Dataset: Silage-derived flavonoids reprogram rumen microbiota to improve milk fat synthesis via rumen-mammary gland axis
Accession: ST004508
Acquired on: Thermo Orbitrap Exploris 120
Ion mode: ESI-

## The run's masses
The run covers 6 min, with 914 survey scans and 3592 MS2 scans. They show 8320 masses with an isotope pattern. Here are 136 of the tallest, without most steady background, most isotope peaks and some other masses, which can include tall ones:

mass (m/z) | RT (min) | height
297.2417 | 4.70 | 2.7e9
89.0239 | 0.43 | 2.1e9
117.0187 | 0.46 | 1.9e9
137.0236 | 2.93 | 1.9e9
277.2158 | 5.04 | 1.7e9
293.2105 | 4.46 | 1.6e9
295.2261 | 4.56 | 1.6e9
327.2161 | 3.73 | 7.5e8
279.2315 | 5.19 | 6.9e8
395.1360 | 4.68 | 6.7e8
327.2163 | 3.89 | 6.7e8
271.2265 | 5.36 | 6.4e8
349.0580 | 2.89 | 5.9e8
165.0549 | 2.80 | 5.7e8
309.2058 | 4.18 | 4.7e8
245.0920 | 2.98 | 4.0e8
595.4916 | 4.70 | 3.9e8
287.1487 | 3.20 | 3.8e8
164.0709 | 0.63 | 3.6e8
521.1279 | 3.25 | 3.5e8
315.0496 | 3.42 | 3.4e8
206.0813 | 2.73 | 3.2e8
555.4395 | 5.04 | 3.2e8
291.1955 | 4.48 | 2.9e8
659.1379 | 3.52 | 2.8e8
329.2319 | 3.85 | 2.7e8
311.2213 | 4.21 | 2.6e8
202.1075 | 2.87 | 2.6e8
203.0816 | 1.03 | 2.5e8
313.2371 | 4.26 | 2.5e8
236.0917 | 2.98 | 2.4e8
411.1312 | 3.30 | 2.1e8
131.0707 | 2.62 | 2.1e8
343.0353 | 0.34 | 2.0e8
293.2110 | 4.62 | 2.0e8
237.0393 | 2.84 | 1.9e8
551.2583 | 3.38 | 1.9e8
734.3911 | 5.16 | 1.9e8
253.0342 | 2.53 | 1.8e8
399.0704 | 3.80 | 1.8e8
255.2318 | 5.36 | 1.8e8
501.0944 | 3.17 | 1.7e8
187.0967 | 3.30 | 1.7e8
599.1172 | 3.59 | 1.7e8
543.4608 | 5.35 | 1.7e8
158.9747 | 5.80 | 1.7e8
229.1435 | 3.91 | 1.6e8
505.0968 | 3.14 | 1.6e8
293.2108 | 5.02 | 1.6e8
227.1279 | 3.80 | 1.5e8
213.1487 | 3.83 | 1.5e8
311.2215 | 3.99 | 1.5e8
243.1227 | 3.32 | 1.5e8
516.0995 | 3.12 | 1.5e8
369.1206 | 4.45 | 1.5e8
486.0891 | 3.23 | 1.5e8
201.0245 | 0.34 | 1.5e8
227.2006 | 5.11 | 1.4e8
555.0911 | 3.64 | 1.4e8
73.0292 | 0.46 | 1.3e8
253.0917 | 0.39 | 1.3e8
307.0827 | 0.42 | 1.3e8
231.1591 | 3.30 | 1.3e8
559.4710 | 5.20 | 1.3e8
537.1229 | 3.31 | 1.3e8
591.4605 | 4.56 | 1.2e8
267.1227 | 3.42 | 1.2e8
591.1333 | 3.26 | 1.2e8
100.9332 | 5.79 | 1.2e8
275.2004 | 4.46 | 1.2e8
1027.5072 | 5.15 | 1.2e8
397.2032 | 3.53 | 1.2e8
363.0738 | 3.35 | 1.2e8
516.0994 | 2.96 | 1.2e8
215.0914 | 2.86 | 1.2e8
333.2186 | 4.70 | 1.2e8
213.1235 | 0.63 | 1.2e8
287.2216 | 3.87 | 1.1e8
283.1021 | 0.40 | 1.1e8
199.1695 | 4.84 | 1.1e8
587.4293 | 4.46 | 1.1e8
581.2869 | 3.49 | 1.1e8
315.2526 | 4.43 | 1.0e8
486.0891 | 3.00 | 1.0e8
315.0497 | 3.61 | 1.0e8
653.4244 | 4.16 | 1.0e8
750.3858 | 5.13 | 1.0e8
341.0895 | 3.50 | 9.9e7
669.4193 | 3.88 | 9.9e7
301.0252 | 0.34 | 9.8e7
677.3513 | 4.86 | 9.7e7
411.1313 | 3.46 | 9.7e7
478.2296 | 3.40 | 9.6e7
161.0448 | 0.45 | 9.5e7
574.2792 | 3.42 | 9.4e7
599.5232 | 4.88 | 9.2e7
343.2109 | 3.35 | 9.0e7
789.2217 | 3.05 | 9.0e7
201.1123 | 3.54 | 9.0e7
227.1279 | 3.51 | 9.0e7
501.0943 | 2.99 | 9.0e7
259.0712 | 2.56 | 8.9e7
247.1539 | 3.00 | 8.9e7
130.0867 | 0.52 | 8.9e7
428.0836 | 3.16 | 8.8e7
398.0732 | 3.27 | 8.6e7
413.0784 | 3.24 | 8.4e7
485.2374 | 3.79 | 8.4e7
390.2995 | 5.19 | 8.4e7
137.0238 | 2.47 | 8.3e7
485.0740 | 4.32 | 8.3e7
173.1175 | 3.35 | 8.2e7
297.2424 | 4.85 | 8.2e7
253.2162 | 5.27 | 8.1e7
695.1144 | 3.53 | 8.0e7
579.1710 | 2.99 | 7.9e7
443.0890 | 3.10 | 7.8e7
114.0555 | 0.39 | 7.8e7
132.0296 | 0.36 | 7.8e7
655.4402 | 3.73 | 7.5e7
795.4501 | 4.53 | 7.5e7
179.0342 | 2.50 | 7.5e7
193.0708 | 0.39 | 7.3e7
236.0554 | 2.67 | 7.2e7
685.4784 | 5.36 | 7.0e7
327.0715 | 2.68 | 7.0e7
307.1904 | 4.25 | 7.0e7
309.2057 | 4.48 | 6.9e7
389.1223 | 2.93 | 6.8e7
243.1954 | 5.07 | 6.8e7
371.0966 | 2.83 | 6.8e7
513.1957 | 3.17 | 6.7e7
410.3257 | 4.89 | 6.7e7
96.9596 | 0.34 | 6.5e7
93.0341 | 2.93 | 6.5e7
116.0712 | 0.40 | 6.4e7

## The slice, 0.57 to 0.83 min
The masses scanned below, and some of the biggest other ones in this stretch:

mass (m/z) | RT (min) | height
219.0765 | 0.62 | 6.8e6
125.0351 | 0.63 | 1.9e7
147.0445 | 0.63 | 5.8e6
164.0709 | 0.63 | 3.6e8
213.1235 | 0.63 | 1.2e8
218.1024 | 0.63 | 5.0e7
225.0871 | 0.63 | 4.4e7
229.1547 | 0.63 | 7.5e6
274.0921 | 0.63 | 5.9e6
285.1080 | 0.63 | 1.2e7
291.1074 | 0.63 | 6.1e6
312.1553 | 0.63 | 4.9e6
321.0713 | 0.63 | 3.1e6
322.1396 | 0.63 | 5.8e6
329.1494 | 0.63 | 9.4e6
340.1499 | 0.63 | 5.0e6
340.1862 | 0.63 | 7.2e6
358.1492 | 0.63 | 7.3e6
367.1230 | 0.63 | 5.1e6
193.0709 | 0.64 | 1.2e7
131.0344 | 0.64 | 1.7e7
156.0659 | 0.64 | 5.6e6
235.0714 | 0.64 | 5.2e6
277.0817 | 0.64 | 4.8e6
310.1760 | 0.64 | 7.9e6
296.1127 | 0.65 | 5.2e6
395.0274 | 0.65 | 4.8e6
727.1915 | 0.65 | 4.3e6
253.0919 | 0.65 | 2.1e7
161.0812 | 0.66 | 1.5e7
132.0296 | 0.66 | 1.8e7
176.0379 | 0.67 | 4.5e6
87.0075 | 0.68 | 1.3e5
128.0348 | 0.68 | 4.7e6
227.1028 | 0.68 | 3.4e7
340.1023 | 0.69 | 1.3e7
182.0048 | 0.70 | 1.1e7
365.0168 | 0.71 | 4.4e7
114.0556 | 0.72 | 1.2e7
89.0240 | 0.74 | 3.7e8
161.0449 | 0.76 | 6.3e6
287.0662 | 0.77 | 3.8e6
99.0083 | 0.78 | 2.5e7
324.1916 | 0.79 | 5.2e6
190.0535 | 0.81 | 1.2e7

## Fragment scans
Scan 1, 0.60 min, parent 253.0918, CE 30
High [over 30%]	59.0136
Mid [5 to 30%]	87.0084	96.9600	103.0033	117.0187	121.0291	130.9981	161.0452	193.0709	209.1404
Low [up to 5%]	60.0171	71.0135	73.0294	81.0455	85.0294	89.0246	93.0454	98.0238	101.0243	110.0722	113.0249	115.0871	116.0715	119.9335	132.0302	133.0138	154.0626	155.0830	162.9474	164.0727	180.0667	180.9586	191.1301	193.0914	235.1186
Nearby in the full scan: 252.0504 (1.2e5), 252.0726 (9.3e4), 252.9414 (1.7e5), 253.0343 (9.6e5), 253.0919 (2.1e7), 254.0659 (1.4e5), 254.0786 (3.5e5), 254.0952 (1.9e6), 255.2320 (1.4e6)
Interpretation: Tentative composition C9H17O8-.
Peaks:
193.0709 C7H13O6- (C2H4O2 lost)
161.0452 C6H9O5- (C3H8O3 lost)
130.9981 C4H3O5-
121.0291 C7H5O2-
117.0187 C4H5O4-
103.0033 C3H3O4-
87.0084 C3H3O3-
59.0136 C2H3O2-

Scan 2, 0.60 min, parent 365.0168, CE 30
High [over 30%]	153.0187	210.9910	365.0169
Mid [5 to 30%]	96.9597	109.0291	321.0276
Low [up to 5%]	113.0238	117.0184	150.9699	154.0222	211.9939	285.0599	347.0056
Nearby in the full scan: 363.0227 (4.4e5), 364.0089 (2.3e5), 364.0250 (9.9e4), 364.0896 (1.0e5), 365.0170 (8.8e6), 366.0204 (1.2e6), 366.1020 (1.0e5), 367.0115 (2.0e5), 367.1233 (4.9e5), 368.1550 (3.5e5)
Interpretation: The ion is C12H13O11S-.
Peaks:
365.0169 C12H13O11S- precursor
321.0276 C11H13O9S- (CO2 lost)
285.0599 C12H13O8- (SO3 lost)
210.9910 C5H7O7S-
153.0187 C7H5O4-
109.0291 C6H5O2-
96.9597 HO4S-

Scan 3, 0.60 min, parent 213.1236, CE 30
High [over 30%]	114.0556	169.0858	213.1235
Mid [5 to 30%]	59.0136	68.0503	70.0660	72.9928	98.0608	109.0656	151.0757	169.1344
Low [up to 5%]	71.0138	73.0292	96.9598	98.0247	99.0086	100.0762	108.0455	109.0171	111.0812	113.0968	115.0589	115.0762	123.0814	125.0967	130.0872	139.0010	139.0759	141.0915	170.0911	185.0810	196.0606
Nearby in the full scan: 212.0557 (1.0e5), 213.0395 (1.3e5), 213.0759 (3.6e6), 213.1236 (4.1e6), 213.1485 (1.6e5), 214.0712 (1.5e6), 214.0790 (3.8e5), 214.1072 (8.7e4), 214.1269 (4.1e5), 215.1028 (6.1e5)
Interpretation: C10H17N2O3-; most likely C10H18N2O3 as [M-H]-. No structure assigned. Likely class: Carboxylic acids and derivatives.
Peaks:
213.1235 C10H17N2O3- precursor
169.1344 C9H17N2O- (CO2 lost)
169.0858 C9H13O3- (CH4N2 lost)
151.0757 C9H11O2- (CH6N2O lost)
141.0915 C8H13O2- (C2H4N2O lost)
123.0814 C8H11O- (C2H6N2O2 lost)
114.0556 C5H8NO2- (C5H9NO lost)
111.0812 C7H11O-
109.0656 C7H9O-
98.0608 C5H8NO-
72.9928 C2HO3-
70.0660 C4H8N-
68.0503 C4H6N-
59.0136 C2H3O2-

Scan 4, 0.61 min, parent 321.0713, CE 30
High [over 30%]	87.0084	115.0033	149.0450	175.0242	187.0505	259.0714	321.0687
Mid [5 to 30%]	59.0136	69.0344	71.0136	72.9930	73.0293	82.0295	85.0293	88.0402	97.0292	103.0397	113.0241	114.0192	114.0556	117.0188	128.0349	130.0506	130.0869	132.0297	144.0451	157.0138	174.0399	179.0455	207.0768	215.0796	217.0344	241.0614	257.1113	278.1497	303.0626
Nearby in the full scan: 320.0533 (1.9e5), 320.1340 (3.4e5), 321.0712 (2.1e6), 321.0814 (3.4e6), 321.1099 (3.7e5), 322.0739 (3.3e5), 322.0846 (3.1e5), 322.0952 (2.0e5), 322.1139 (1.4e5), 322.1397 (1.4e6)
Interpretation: Candidate ion formulas, none certain: C14H13N2O7-, score 0.96. If right, neutral C14H14N2O7, [M-H]-. Under C14H13N2O7-: assigned product ions: 259.0714 C13H11N2O4-, 241.0614 C13H9N2O3-, 217.0344 C8H9O7-, 207.0768 C10H11N2O3-, 187.0505 C10H7N2O2-, 179.0455 C8H7N2O3-, 175.0242 C6H7O6-, 174.0399 C6H8NO5-, 157.0138 C6H5O5-, 144.0451 C9H6NO-, 132.0297 C4H6NO4-, 130.0506 C5H8NO3-, 128.0349 C5H6NO3-, 117.0188 C4H5O4-, 115.0033 C4H3O4-, 114.0556 C5H8NO2-, 114.0192 C4H4NO3-, 113.0241 C5H5O3-, 103.0397 C4H7O3-, 97.0292 C5H5O2-, 88.0402 C3H6NO2-, 87.0084 C3H3O3-, 85.0293 C4H5O2-, 82.0295 C4H4NO-, 73.0293 C3H5O2-, 72.9930 C2HO3-, 71.0136 C3H3O2-, 69.0344 C4H5O-, 59.0136 C2H3O2-. The spectrum may be mixed.

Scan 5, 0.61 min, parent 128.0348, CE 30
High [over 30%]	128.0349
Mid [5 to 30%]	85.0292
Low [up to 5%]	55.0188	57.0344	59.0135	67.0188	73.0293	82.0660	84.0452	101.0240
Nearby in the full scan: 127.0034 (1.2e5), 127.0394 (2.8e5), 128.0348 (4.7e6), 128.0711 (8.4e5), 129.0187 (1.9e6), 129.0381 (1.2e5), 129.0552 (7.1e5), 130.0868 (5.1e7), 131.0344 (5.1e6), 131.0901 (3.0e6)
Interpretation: The ion is C5H6NO3-.
Peaks:
128.0349 C5H6NO3- precursor
101.0240 C4H5O3- (HCN lost)
85.0292 C4H5O2- (HNCO lost)
84.0452 C4H6NO- (CO2 lost)
73.0293 C3H5O2- (C2HNO lost)
67.0188 C4H3O- (CH3NO2 lost)
59.0135 C2H3O2- (C3H3NO lost)
57.0344 C3H5O- (C2HNO2 lost)
55.0188 C3H3O- (C2H3NO2 lost)

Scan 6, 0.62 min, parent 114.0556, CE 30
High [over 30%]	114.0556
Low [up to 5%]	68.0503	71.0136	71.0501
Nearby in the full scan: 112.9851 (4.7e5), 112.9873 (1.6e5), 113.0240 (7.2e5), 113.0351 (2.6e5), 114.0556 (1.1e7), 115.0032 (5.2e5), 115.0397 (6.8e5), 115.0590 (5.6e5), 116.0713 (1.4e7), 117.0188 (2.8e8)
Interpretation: The ion is C5H8NO2-.
Peaks:
114.0556 C5H8NO2- precursor
71.0501 C4H7O- (HNCO lost)
71.0136 C3H3O2- (C2H5N lost)
68.0503 C4H6N- (CH2O2 lost)

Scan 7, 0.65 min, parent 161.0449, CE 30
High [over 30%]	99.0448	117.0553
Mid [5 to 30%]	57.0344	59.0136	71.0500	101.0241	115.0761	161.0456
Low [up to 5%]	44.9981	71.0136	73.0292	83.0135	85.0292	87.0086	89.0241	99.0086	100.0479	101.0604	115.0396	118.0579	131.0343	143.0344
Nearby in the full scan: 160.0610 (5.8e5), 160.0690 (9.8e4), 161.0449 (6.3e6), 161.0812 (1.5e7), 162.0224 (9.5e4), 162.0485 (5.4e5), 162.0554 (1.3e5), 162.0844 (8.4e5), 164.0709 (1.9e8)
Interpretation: The ion is C6H9O5-. Likely class: Fatty Acyls. Possibly formed in the source.
Peaks:
161.0456 C6H9O5- precursor
117.0553 C5H9O3- (CO2 lost)
101.0241 C4H5O3- (C2H4O2 lost)
99.0448 C5H7O2- (CH2O3 lost)
71.0500 C4H7O- (C2H2O4 lost)
59.0136 C2H3O2-
57.0344 C3H5O-
44.9981 CHO2-

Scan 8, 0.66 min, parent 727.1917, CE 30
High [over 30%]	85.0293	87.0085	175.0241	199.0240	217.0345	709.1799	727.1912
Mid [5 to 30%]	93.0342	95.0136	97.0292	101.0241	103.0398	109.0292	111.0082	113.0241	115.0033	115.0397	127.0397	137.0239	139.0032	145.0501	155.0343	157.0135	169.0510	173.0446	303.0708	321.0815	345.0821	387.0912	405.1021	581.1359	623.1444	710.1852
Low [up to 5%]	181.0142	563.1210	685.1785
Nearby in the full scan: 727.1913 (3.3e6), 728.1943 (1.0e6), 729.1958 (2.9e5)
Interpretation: C28H39O22-; most likely C28H40O22 as [M-H]-. No structure assigned.
Peaks:
727.1912 C28H39O22- precursor
709.1799 C28H37O21- (H2O lost)
623.1444 C24H31O19-
405.1021 C16H21O12-
387.0912 C16H19O11-
345.0821 C14H17O10-
321.0815 C12H17O10-
303.0708 C12H15O9-
217.0345 C8H9O7-
199.0240 C8H7O6-
181.0142 C8H5O5-
175.0241 C6H7O6-
173.0446 C7H9O5-
157.0135 C6H5O5-
155.0343 C7H7O4-
145.0501 C6H9O4-
137.0239 C7H5O3-
127.0397 C6H7O3-
115.0397 C5H7O3-
115.0033 C4H3O4-
113.0241 C5H5O3-
111.0082 C5H3O3-
109.0292 C6H5O2-
103.0398 C4H7O3-
101.0241 C4H5O3-
97.0292 C5H5O2-
95.0136 C5H3O2-
93.0342 C6H5O-
87.0085 C3H3O3-
85.0293 C4H5O2-

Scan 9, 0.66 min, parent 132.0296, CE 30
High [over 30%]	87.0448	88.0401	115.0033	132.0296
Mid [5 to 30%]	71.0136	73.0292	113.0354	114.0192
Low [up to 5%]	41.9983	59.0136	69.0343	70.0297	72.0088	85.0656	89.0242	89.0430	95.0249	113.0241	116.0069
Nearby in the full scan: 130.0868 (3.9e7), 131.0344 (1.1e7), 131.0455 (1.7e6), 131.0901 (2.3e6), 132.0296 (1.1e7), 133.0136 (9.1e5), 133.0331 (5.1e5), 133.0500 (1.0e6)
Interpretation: Best structure, with high confidence: Aspartic acid, NC(CC(=O)O)C(=O)O (C4H7NO4, [M-H]-). Likely class: Carboxylic acids and derivatives.
Ranked candidates for C4H7NO4 [M-H]-:
Aspartic acid, NC(CC(=O)O)C(=O)O, p=93%
other, p=7%
Peaks:
132.0296 C4H6NO4- precursor
115.0033 C4H3O4- (NH3 lost)
114.0192 C4H4NO3- (H2O lost)
89.0242 C3H5O3- (HNCO lost)
88.0401 C3H6NO2- (CO2 lost)
73.0292 C3H5O2- (CHNO2 lost)
71.0136 C3H3O2- (CH3NO2 lost)

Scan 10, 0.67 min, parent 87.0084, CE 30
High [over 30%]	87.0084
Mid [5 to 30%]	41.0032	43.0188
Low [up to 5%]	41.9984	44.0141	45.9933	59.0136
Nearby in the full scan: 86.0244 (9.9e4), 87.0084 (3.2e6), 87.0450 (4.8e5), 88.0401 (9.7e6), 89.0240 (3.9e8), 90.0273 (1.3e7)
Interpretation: The ion is C3H3O3-.
Peaks:
87.0084 C3H3O3- precursor
59.0136 C2H3O2- (CO lost)
43.0188 C2H3O- (CO2 lost)
41.0032 C2HO- (CH2O2 lost)

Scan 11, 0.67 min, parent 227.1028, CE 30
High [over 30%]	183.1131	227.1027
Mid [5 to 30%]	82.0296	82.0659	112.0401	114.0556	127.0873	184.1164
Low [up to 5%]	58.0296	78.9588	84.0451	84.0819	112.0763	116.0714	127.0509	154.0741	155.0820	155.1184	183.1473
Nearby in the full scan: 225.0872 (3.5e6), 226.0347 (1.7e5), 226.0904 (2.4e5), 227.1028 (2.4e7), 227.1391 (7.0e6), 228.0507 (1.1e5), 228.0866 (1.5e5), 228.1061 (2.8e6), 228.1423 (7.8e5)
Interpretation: Tentatively Pyroglutamylvaline, CC(C)C(NC(=O)C1CCC(=O)N1)C(=O)O or a related isomer (C10H16N2O4, [M-H]-). Likely class: Carboxylic acids and derivatives.
Ranked candidates for C10H16N2O4 [M-H]-:
Pyroglutamylvaline, CC(C)C(NC(=O)C1CCC(=O)N1)C(=O)O, p=19%
2-[(5-oxopyrrolidine-2-carbonyl)amino]pentanoic acid, CCCC(NC(=O)C1CCC(=O)N1)C(=O)O, p=4%
other, p=77%
Peaks:
227.1027 C10H15N2O4- precursor
183.1131 C9H15N2O2- (CO2 lost)
127.0873 C6H11N2O-
116.0714 C5H10NO2-
114.0556 C5H8NO2-
112.0401 C5H6NO2-
82.0659 C5H8N-
82.0296 C4H4NO-

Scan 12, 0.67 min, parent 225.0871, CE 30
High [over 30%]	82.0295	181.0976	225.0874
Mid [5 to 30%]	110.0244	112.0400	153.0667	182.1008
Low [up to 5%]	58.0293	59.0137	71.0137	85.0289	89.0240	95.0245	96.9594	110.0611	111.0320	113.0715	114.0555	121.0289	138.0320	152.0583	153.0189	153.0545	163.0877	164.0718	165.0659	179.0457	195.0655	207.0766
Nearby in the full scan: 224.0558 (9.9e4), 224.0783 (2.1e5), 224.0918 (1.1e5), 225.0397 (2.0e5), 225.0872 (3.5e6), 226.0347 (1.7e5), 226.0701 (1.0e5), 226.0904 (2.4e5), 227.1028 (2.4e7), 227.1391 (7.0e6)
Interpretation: The ion is C10H13N2O4-. Likely class: Carboxylic acids and derivatives.
Peaks:
225.0874 C10H13N2O4- precursor
181.0976 C9H13N2O2- (CO2 lost)
165.0659 C8H9N2O2- (C2H4O2 lost)
153.0667 C7H9N2O2- (C3H4O2 lost)
153.0545 C8H9O3- (C2H4N2O lost)
112.0400 C5H6NO2-
110.0244 C5H4NO2-
82.0295 C4H4NO-

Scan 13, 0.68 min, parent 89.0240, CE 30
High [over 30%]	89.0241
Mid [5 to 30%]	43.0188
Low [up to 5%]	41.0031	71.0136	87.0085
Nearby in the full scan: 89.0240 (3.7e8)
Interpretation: The ion is C3H5O3-. Possibly formed in the source.
Peaks:
89.0241 C3H5O3- precursor
71.0136 C3H3O2- (H2O lost)
43.0188 C2H3O- (CH2O2 lost)
41.0031 C2HO- (CH4O2 lost)

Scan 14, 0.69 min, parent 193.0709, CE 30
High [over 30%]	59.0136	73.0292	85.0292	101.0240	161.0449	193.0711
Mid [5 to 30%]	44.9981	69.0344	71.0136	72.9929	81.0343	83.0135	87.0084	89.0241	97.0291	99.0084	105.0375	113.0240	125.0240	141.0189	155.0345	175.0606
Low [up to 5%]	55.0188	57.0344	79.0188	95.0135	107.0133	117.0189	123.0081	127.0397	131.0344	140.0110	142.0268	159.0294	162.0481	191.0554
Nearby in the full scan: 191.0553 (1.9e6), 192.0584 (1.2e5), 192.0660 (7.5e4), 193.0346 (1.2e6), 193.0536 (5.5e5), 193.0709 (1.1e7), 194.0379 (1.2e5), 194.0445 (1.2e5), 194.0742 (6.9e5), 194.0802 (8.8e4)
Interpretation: [M-H]- of C7H14O6. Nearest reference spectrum Quebrachitol, OC1C(O)C(O)C(O)C(O)C1OC; the fit is partial, so an isomer is as likely. No standard was run, so an isomer is possible. Class: Organic oxygen compounds > Organooxygen compounds.
Peaks:
193.0711 C7H13O6- precursor
175.0606 C7H11O5- (H2O lost)
161.0449 C6H9O5- (CH4O lost)
159.0294 C6H7O5-
141.0189 C6H5O4-
125.0240 C6H5O3-
113.0240 C5H5O3-
101.0240 C4H5O3- (C3H8O3 lost)
99.0084 C4H3O3-
97.0291 C5H5O2-
95.0135 C5H3O2-
87.0084 C3H3O3-
85.0292 C4H5O2-
83.0135 C4H3O2-
81.0343 C5H5O-
79.0188 C5H3O-
73.0292 C3H5O2-
72.9929 C2HO3-
71.0136 C3H3O2-
69.0344 C4H5O-
59.0136 C2H3O2-
57.0344 C3H5O-
55.0188 C3H3O-

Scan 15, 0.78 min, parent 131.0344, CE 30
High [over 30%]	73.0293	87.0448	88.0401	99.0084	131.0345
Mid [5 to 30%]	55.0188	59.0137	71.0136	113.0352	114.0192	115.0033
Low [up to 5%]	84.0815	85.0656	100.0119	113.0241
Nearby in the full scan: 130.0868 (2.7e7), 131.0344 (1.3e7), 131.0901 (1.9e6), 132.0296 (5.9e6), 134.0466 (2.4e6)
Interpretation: The ion is C5H7O4-.
Peaks:
131.0345 C5H7O4- precursor
115.0033 C4H3O4- (CH4 lost)
113.0241 C5H5O3- (H2O lost)
99.0084 C4H3O3- (CH4O lost)
87.0448 C4H7O2- (CO2 lost)
73.0293 C3H5O2- (C2H2O2 lost)
71.0136 C3H3O2- (C2H4O2 lost)
59.0137 C2H3O2- (C3H4O2 lost)
55.0188 C3H3O- (C2H4O3 lost)

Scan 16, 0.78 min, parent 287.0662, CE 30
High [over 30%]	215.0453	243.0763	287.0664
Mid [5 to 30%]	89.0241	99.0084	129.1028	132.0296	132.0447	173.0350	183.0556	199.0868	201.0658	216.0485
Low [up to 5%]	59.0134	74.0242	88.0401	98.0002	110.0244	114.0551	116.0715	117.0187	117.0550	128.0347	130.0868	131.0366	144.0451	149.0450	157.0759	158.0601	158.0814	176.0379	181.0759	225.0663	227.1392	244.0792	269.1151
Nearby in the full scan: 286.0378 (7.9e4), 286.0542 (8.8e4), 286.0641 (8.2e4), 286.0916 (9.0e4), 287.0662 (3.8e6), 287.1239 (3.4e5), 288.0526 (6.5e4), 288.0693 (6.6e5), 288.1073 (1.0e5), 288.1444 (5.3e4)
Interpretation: C14H11N2O5-; most likely C14H12N2O5 as [M-H]-. No structure assigned.
Peaks:
287.0664 C14H11N2O5- precursor
243.0763 C13H11N2O3- (CO2 lost)
215.0453 C11H7N2O3- (C3H4O2 lost)
201.0658 C11H9N2O2- (C3H2O3 lost)
199.0868 C12H11N2O- (C2O4 lost)
183.0556 C11H7N2O-
173.0350 C9H5N2O2-
132.0447 C8H6NO-
132.0296 C4H6NO4-
128.0347 C5H6NO3-
117.0187 C4H5O4-
110.0244 C5H4NO2-
99.0084 C4H3O3-
89.0241 C3H5O3-

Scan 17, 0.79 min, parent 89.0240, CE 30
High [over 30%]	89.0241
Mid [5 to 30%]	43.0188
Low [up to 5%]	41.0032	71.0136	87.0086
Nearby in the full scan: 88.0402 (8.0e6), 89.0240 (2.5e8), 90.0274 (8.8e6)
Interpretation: The ion is C3H5O3-.
Peaks:
89.0241 C3H5O3- precursor
71.0136 C3H3O2- (H2O lost)
43.0188 C2H3O- (CH2O2 lost)
41.0032 C2HO- (CH4O2 lost)

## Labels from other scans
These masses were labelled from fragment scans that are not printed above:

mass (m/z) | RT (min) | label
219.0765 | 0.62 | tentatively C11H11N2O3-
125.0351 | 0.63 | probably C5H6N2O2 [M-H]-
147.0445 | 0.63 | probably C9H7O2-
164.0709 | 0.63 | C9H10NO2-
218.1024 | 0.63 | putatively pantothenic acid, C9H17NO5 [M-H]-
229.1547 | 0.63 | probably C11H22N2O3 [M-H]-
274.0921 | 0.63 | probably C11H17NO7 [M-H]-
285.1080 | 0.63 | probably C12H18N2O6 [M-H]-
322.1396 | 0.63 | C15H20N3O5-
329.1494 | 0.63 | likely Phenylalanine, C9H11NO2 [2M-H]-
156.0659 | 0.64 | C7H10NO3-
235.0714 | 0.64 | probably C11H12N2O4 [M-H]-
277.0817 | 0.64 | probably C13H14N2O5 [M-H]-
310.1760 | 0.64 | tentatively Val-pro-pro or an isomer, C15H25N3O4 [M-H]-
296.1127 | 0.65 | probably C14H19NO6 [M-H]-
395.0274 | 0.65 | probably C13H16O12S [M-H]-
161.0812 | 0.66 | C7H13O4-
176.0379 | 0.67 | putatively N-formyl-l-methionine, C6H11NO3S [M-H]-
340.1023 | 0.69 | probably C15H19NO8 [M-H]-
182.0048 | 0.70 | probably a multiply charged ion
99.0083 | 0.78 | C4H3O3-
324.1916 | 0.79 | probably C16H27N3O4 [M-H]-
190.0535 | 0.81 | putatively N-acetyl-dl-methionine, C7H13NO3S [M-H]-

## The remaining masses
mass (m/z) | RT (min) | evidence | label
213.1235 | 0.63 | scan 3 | probably C10H18N2O3 [M-H]-
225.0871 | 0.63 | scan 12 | C10H13N2O4-
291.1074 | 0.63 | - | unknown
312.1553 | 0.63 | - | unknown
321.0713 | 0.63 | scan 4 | unknown
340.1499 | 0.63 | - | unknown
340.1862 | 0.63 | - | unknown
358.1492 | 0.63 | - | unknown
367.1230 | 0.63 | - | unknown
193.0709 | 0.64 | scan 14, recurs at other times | tentatively Quebrachitol or an isomer, C7H14O6 [M-H]- (perhaps background, or a peak's tail)
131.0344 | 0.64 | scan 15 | C5H7O4-
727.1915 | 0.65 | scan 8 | probably C28H40O22 [M-H]-
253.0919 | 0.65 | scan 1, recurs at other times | tentatively C9H17O8- (perhaps background, or a peak's tail)
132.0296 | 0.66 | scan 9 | Aspartic acid, C4H7NO4 [M-H]-
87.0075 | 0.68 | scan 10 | C3H3O3-
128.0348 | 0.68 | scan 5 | C5H6NO3-
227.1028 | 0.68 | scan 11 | tentatively Pyroglutamylvaline or an isomer, C10H16N2O4 [M-H]-
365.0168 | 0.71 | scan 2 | C12H13O11S-
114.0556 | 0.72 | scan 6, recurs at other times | C5H8NO2- (perhaps background, or a peak's tail)
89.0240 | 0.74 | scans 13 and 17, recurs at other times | C3H5O3- (perhaps background, or a peak's tail)
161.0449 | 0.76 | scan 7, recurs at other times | C6H9O5- (perhaps background, or a peak's tail)
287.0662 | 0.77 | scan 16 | probably C14H12N2O5 [M-H]-